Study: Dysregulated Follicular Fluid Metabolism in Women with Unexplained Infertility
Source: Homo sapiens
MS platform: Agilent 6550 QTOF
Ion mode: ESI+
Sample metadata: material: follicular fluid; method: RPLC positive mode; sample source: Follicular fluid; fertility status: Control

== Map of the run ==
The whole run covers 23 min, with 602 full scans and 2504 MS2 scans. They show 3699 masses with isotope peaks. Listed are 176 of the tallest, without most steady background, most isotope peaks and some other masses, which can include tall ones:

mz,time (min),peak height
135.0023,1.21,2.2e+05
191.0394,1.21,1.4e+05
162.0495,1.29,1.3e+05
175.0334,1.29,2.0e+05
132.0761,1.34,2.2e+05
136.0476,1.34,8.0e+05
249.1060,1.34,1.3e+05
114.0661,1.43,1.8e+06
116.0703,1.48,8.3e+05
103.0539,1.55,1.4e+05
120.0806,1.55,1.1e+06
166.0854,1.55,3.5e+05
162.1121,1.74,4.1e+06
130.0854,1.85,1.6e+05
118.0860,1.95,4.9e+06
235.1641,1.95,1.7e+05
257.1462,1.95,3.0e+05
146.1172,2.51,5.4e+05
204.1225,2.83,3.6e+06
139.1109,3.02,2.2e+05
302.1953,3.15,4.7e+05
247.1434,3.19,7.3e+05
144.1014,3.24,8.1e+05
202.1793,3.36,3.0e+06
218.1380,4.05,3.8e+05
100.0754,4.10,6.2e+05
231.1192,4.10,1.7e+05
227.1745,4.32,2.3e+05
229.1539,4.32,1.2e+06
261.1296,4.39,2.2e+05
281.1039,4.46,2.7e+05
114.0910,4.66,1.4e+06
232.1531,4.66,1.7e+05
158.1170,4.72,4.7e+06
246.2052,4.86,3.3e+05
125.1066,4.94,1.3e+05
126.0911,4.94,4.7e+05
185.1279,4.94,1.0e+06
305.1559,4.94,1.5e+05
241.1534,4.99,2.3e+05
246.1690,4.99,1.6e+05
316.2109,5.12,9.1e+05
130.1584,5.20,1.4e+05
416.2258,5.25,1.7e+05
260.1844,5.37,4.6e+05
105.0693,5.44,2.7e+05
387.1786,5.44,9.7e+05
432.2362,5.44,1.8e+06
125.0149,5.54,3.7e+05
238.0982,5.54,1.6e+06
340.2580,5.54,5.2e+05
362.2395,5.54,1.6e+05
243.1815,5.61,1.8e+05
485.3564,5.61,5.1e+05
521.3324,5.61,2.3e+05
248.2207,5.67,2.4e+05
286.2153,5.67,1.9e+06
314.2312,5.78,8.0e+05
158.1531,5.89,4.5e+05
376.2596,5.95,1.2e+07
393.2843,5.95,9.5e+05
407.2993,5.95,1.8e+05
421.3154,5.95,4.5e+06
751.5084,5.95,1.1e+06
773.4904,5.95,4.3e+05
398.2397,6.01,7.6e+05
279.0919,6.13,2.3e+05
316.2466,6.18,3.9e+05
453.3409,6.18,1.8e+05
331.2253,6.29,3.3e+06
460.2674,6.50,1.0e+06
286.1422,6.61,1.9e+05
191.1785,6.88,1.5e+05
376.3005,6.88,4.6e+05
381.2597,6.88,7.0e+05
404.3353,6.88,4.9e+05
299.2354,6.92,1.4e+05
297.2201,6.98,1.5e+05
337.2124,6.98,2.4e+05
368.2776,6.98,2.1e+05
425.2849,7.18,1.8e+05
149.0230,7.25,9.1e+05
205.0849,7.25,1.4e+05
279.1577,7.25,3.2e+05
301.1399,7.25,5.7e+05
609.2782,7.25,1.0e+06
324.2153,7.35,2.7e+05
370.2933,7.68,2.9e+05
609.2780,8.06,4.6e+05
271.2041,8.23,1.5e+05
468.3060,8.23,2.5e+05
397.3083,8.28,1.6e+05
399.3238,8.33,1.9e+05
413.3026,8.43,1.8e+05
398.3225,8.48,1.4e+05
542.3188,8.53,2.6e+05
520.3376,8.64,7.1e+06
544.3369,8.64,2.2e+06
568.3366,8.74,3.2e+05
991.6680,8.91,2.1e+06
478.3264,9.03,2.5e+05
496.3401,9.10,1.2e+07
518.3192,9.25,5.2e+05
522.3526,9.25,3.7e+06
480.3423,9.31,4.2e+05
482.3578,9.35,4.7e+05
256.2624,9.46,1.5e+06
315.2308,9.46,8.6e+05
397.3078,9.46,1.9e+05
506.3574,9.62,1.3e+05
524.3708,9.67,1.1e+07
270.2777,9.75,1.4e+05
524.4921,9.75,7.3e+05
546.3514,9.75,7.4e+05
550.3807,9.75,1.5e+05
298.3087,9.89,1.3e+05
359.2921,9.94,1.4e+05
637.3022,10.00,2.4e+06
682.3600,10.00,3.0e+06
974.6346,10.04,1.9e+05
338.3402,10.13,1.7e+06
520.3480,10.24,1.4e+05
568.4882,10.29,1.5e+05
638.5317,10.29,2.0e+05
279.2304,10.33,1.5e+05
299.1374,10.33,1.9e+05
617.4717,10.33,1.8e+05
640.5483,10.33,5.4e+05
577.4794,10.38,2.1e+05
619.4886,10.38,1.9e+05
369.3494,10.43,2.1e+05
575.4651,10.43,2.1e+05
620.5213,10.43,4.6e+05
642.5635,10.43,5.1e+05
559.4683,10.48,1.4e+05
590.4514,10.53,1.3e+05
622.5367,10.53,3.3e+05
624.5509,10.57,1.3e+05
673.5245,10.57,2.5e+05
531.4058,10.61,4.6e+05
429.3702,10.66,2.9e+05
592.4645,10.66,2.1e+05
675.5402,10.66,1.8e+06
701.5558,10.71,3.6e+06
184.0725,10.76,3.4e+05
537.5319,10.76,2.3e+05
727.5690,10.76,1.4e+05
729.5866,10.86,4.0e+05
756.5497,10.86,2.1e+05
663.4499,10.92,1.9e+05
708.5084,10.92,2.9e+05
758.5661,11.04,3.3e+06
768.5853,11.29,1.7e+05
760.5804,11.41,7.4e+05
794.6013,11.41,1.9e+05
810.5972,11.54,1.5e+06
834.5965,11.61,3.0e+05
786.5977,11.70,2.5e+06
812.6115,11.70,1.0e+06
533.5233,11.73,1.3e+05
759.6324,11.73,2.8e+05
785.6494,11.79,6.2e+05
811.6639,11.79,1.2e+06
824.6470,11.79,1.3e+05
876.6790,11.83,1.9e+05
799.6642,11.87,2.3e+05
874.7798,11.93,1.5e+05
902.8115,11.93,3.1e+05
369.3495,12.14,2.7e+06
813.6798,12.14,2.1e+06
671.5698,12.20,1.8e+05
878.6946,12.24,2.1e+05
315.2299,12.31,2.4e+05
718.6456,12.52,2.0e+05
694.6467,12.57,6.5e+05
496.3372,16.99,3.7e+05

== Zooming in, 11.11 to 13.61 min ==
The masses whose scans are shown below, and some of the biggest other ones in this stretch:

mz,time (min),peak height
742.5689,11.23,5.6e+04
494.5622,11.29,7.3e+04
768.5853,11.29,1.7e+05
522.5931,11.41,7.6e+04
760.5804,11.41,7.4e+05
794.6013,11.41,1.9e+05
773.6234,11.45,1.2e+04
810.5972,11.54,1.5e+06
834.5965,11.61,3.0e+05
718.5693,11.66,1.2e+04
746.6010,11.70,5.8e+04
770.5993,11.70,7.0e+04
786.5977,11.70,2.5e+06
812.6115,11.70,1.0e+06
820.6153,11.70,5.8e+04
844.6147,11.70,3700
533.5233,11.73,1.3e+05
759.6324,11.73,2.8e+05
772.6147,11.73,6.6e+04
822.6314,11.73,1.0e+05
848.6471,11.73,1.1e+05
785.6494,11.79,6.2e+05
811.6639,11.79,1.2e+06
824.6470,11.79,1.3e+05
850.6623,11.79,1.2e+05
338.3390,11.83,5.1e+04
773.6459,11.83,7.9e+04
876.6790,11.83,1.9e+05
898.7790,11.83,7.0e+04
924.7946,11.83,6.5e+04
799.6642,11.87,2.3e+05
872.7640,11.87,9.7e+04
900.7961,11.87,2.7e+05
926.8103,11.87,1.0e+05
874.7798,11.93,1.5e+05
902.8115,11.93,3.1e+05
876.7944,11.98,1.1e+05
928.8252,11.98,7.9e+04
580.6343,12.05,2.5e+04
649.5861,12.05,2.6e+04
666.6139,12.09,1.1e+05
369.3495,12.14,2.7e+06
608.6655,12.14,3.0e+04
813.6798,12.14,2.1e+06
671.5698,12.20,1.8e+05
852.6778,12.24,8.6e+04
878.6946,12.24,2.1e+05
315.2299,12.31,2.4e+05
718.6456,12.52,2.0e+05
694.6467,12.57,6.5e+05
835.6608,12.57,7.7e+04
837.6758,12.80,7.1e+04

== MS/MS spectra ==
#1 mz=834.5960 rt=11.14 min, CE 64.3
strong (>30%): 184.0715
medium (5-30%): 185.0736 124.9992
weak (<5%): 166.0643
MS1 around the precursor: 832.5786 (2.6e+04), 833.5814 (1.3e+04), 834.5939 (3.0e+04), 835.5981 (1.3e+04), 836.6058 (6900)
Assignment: phosphatidylcholine; PC 40:6; C48H84NO8P; [M+H]+. Only the total of carbons and double bonds is known.
Peak formulas, by exact mass:
  124.9992: C2H6O4P+
  184.0715: C5H15NO4P+

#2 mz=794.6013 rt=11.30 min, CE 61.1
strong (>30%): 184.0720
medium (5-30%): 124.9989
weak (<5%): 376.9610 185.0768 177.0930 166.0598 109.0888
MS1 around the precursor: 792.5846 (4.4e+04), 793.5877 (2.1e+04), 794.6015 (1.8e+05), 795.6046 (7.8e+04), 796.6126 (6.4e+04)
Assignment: ether phosphatidylcholine; PC O-38:5; C46H84NO7P; [M+H]+.
Peak formulas, by exact mass:
  124.9989: C2H6O4P+
  184.0720: C5H15NO4P+

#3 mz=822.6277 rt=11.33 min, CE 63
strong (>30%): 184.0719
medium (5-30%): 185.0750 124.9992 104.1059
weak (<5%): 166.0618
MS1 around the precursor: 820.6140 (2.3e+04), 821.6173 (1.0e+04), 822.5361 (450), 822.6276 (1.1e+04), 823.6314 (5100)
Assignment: Lipid: PC O-40:5 (C48H88NO7P, [M+H]+). Only the total of carbons and double bonds is known.
Peak formulas, by exact mass:
  104.1059: C5H14NO+
  124.9992: C2H6O4P+
  184.0719: C5H15NO4P+

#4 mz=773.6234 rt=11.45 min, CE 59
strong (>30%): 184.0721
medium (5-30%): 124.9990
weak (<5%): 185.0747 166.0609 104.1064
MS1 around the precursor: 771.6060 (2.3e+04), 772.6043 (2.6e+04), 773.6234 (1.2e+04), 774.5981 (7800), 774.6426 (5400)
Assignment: Likely the lipid PC O-36:2 (C44H86NO7P, [M+H]+). The selected precursor is its M+1 isotope peak. Confidence 0.81.

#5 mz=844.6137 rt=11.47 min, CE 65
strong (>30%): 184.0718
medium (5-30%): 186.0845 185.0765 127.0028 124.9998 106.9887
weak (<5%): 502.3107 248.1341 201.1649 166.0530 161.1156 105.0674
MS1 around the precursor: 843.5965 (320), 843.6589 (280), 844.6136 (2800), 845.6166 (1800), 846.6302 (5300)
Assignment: Elutes with scan 3, and together they fit one molecule, C48H88NO7P, as [M+H]+ there and [M+Na]+ here. So this ion is probably C48H88NNaO7P+.
Peak formulas, by exact mass:
  106.9887: C2H4O3P+

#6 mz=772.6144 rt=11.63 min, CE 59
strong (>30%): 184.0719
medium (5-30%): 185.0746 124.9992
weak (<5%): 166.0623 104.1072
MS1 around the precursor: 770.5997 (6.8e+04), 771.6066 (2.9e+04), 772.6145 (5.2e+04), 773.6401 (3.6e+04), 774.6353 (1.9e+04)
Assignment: Lipid: PC O-36:2 (C44H86NO7P, [M+H]+).
Peak formulas, by exact mass:
  124.9992: C2H6O4P+
  184.0719: C5H15NO4P+

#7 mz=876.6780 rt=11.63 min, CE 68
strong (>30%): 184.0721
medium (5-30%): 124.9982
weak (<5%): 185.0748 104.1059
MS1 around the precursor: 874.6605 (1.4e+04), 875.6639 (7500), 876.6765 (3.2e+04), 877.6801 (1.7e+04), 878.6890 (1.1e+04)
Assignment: ether phosphatidylcholine; PC O-44:6; C52H94NO7P; [M+H]+.
Peak formulas, by exact mass:
  124.9982: C2H6O4P+
  184.0721: C5H15NO4P+

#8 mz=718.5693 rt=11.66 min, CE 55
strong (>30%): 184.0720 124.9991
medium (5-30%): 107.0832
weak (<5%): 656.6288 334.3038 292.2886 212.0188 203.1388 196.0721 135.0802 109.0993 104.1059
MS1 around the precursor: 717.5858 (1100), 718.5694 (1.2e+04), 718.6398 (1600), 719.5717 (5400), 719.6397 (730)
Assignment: Lipid: PC O-32:1 (C40H80NO7P, [M+H]+).
Peak formulas, by exact mass:
  124.9991: C2H6O4P+
  184.0720: C5H15NO4P+

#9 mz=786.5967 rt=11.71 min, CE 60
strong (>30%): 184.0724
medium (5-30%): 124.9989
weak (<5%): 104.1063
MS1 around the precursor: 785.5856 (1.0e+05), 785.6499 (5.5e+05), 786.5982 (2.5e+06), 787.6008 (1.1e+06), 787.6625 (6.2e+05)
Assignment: The ion is C44H85NO8P+. Confidence 1.00. Likely class: Glycerophospholipids.
Peak formulas, by exact mass:
  124.9989: C2H6O4P+
  184.0724: C5H15NO4P+

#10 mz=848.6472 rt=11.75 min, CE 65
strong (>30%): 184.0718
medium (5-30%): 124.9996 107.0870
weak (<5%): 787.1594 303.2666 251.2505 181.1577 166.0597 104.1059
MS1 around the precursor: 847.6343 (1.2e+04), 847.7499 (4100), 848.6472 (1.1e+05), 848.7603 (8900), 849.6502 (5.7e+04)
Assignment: Lipid: PC O-42:6 (C50H90NO7P, [M+H]+). Only the total of carbons and double bonds is known.
Peak formulas, by exact mass:
  104.1059: C5H14NO+
  124.9996: C2H6O4P+
  184.0718: C5H15NO4P+

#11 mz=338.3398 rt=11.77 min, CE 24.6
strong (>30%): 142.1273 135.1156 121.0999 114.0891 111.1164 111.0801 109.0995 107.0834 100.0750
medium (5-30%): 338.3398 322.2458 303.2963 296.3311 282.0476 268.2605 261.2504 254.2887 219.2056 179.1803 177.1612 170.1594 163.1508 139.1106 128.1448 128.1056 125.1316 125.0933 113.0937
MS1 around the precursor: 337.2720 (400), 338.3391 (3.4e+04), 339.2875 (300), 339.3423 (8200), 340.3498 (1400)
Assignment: The ion is C22H44NO+. A better scan would help confirm this.

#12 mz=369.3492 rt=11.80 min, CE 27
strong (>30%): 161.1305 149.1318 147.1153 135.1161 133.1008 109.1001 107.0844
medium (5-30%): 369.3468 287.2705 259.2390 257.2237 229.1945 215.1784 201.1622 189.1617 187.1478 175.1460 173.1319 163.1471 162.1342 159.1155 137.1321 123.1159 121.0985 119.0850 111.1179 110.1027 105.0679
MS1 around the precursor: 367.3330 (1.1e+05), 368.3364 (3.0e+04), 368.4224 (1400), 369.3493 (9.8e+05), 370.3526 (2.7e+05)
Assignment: [M+H-H2O]+ of C27H46O; best candidate, uncertain: Cholesterol, CC(C)CCCC(C)C1CCC2C3CC=C4CC(O)CCC4(C)C3CCC12C. Confidence 0.58. Likely class: Steroids and steroid derivatives.
Peak formulas, by exact mass:
  107.0844: C8H11+
  109.1001: C8H13+
  119.0850: C9H11+
  123.1159: C9H15+
  133.1008: C10H13+
  135.1161: C10H15+
  137.1321: C10H17+
  147.1153: C11H15+
  149.1318: C11H17+
  159.1155: C12H15+
  161.1305: C12H17+
  163.1471: C12H19+
  173.1319: C13H17+
  175.1460: C13H19+
  187.1478: C14H19+
  189.1617: C14H21+
  201.1622: C15H21+
  215.1784: C16H23+
  229.1945: C17H25+
  257.2237: C19H29+
  287.2705: C21H35+ (loss of C6H10)
  369.3468: C27H45+ precursor
Chance of each structure for C27H46O [M+H-H2O]+:
  58% Cholesterol, CC(C)CCCC(C)C1CCC2C3CC=C4CC(O)CCC4(C)C3CCC12C
  42% something else

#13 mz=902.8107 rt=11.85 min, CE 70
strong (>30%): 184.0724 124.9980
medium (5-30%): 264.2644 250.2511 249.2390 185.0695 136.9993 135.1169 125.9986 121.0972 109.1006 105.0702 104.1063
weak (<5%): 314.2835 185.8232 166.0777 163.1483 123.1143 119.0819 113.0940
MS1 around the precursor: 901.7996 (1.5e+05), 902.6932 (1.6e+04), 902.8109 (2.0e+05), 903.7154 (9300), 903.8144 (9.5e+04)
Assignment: Small ions: 109.1006 C8H13+, 104.1063 C5H14NO+.

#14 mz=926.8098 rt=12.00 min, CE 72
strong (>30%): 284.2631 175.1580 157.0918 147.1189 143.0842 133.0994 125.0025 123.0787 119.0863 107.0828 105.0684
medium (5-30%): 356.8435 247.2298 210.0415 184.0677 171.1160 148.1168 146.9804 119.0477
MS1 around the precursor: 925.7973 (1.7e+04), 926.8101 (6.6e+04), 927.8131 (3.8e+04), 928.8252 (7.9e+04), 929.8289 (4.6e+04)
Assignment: The ion is C59H108NO6+. A better scan would help confirm this.

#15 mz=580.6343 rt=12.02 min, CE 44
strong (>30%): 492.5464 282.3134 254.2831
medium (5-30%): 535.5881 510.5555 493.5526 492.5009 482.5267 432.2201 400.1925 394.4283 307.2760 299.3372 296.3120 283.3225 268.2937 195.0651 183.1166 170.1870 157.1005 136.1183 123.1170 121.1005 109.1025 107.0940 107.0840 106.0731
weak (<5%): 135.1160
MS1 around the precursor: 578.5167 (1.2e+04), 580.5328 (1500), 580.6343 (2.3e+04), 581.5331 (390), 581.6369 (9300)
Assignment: Ranked ion formulas (unconfirmed): C39H82NO+, score 0.49. Small ions: 157.1005 C12H13+, 121.1005 C9H13+, 107.0840 C8H11+.

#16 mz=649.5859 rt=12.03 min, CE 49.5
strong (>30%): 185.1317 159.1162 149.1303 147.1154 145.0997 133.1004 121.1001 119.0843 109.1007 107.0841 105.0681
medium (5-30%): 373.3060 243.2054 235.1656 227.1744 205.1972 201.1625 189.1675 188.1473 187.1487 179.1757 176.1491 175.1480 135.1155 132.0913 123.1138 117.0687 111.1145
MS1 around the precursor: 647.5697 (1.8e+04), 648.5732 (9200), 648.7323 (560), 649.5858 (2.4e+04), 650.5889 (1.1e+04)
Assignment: Ion formula probably C45H77O2+. Another ion of the same compound would help confirm this. Confidence 0.87.
Peak formulas, by exact mass:
  107.0841: C8H11+
  109.1007: C8H13+
  117.0687: C9H9+
  119.0843: C9H11+
  121.1001: C9H13+
  133.1004: C10H13+
  135.1155: C10H15+
  145.0997: C11H13+
  147.1154: C11H15+
  159.1162: C12H15+
  185.1317: C14H17+
  201.1625: C15H21+
  373.3060: C25H41O2+

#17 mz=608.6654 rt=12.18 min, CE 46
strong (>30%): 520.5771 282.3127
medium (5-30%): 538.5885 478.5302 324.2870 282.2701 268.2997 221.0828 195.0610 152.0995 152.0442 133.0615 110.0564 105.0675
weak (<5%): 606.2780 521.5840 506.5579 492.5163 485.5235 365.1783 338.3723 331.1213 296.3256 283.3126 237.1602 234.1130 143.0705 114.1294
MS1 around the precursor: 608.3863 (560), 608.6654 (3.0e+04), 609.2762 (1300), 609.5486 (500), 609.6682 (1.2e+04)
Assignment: Ranked ion formulas (unconfirmed): C41H86NO+, score 0.59. Assuming C41H86NO+: fragment formulas: 538.5885 C36H76NO+, 520.5771 C36H74N+, 478.5302 C33H68N+, 282.3127 C19H40N+.

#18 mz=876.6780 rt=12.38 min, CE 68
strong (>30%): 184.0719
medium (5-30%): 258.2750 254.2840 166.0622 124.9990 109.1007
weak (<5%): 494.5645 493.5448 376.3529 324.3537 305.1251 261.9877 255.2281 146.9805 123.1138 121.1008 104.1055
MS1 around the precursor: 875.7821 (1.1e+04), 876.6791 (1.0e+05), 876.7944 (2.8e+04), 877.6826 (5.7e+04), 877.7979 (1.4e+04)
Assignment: Ion formula probably C52H95NO7P+. Confidence 0.65.
Peak formulas, by exact mass:
  109.1007: C8H13+
  124.9990: C2H6O4P+
  166.0622: C5H13NO3P+
  184.0719: C5H15NO4P+

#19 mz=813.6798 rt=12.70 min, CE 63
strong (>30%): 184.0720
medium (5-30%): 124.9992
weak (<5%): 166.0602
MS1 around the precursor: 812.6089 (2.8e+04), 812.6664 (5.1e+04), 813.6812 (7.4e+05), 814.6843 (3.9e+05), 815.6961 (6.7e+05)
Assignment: Likely the lipid SM 42:2;O2 (C47H93N2O6P, [M+H]+). Confidence 0.82.
Peak formulas, by exact mass:
  124.9992: C2H6O4P+
  184.0720: C5H15NO4P+

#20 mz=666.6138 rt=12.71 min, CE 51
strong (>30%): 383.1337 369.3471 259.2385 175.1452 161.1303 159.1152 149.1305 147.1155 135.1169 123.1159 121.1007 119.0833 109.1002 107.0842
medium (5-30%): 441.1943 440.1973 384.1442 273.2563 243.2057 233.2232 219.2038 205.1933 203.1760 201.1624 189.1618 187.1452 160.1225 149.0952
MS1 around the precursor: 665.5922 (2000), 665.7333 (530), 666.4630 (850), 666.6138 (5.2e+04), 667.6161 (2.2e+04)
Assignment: Level 3: CE 18:2 | C45H76O2 | [M+NH4]+.
Peak formulas, by exact mass:
  107.0842: C8H11+
  109.1002: C8H13+
  121.1007: C9H13+
  123.1159: C9H15+
  135.1169: C10H15+
  147.1155: C11H15+
  149.0952: C10H13O+
  159.1152: C12H15+
  189.1618: C14H21+
  201.1624: C15H21+
  205.1933: C15H25+
  273.2563: C20H33+

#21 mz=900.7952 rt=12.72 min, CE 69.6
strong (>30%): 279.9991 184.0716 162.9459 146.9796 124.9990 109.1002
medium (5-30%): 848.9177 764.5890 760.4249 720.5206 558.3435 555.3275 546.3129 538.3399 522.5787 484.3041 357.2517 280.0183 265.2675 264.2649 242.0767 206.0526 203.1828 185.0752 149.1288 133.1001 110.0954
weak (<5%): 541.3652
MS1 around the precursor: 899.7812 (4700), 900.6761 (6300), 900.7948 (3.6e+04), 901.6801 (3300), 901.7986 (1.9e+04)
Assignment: Small ions: 133.1001 C10H13+, 110.0954 C7H12N+, 109.1002 C8H13+.

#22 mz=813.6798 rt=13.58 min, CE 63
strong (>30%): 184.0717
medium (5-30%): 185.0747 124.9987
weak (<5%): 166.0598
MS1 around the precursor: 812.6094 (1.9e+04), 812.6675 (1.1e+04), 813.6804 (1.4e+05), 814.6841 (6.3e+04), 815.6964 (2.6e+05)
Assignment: Level 3: SM 42:2;O2 | C47H93N2O6P | [M+H]+.
Peak formulas, by exact mass:
  124.9987: C2H6O4P+
  184.0717: C5H15NO4P+

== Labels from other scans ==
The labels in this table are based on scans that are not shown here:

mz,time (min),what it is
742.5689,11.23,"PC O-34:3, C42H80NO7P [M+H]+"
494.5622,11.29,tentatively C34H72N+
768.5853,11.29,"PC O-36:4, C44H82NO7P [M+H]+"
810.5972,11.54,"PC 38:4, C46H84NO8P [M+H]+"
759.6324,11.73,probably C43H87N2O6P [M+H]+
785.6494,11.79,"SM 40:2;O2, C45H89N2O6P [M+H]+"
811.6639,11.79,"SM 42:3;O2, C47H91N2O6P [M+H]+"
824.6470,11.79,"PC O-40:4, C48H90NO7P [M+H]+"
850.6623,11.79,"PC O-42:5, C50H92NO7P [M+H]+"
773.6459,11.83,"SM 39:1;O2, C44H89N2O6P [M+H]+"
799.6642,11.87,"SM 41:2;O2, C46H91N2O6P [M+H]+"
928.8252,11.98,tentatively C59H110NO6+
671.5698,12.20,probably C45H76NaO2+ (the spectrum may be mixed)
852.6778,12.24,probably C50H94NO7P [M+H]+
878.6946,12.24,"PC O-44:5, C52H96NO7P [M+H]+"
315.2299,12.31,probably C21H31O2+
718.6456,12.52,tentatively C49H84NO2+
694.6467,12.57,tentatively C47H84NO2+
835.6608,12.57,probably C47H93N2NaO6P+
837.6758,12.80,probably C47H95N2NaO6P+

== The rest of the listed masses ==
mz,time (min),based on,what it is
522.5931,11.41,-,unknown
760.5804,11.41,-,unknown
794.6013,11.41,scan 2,"PC O-38:5, C46H84NO7P [M+H]+"
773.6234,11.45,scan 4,perhaps an isotope peak of C44H87NO7P+
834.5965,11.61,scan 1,"PC 40:6, C48H84NO8P [M+H]+"
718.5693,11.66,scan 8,"PC O-32:1, C40H80NO7P [M+H]+"
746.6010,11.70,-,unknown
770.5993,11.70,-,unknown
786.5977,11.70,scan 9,C44H85NO8P+
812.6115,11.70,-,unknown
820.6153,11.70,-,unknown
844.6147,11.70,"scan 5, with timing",probably [M+Na]+ of the molecule that gives 822.6314 (PC O-40:5)
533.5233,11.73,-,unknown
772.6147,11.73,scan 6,"PC O-36:2, C44H86NO7P [M+H]+"
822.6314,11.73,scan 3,"PC O-40:5, C48H88NO7P [M+H]+"
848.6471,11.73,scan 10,"PC O-42:6, C50H90NO7P [M+H]+"
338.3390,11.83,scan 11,probably C22H44NO+
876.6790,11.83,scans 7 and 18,"PC O-44:6, C52H94NO7P [M+H]+"
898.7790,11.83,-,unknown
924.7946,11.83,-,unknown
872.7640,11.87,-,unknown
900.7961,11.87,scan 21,unknown
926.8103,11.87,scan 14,probably C59H108NO6+
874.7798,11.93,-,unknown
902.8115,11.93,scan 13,unknown
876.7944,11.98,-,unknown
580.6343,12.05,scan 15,unknown
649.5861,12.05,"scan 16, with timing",probably [M+H]+ of the molecule that gives 666.6139 (CE 18:2)
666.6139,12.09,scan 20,"CE 18:2, C45H76O2 [M+NH4]+"
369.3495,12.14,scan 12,"tentatively Cholesterol, C27H46O [M+H-H2O]+"
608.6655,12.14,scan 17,unknown
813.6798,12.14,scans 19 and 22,"likely SM 42:2;O2, C47H93N2O6P [M+H]+"

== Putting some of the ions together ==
- At 11.73 min, 2 masses probably come from one molecule, PC O-40:5 (C48H88NO7P): 822.6314 [M+H]+ and 844.6147 [M+Na]+.
- At 12.09 min, 2 masses probably come from one molecule, CE 18:2 (C45H76O2): 666.6139 [M+NH4]+ and 649.5861 [M+H]+.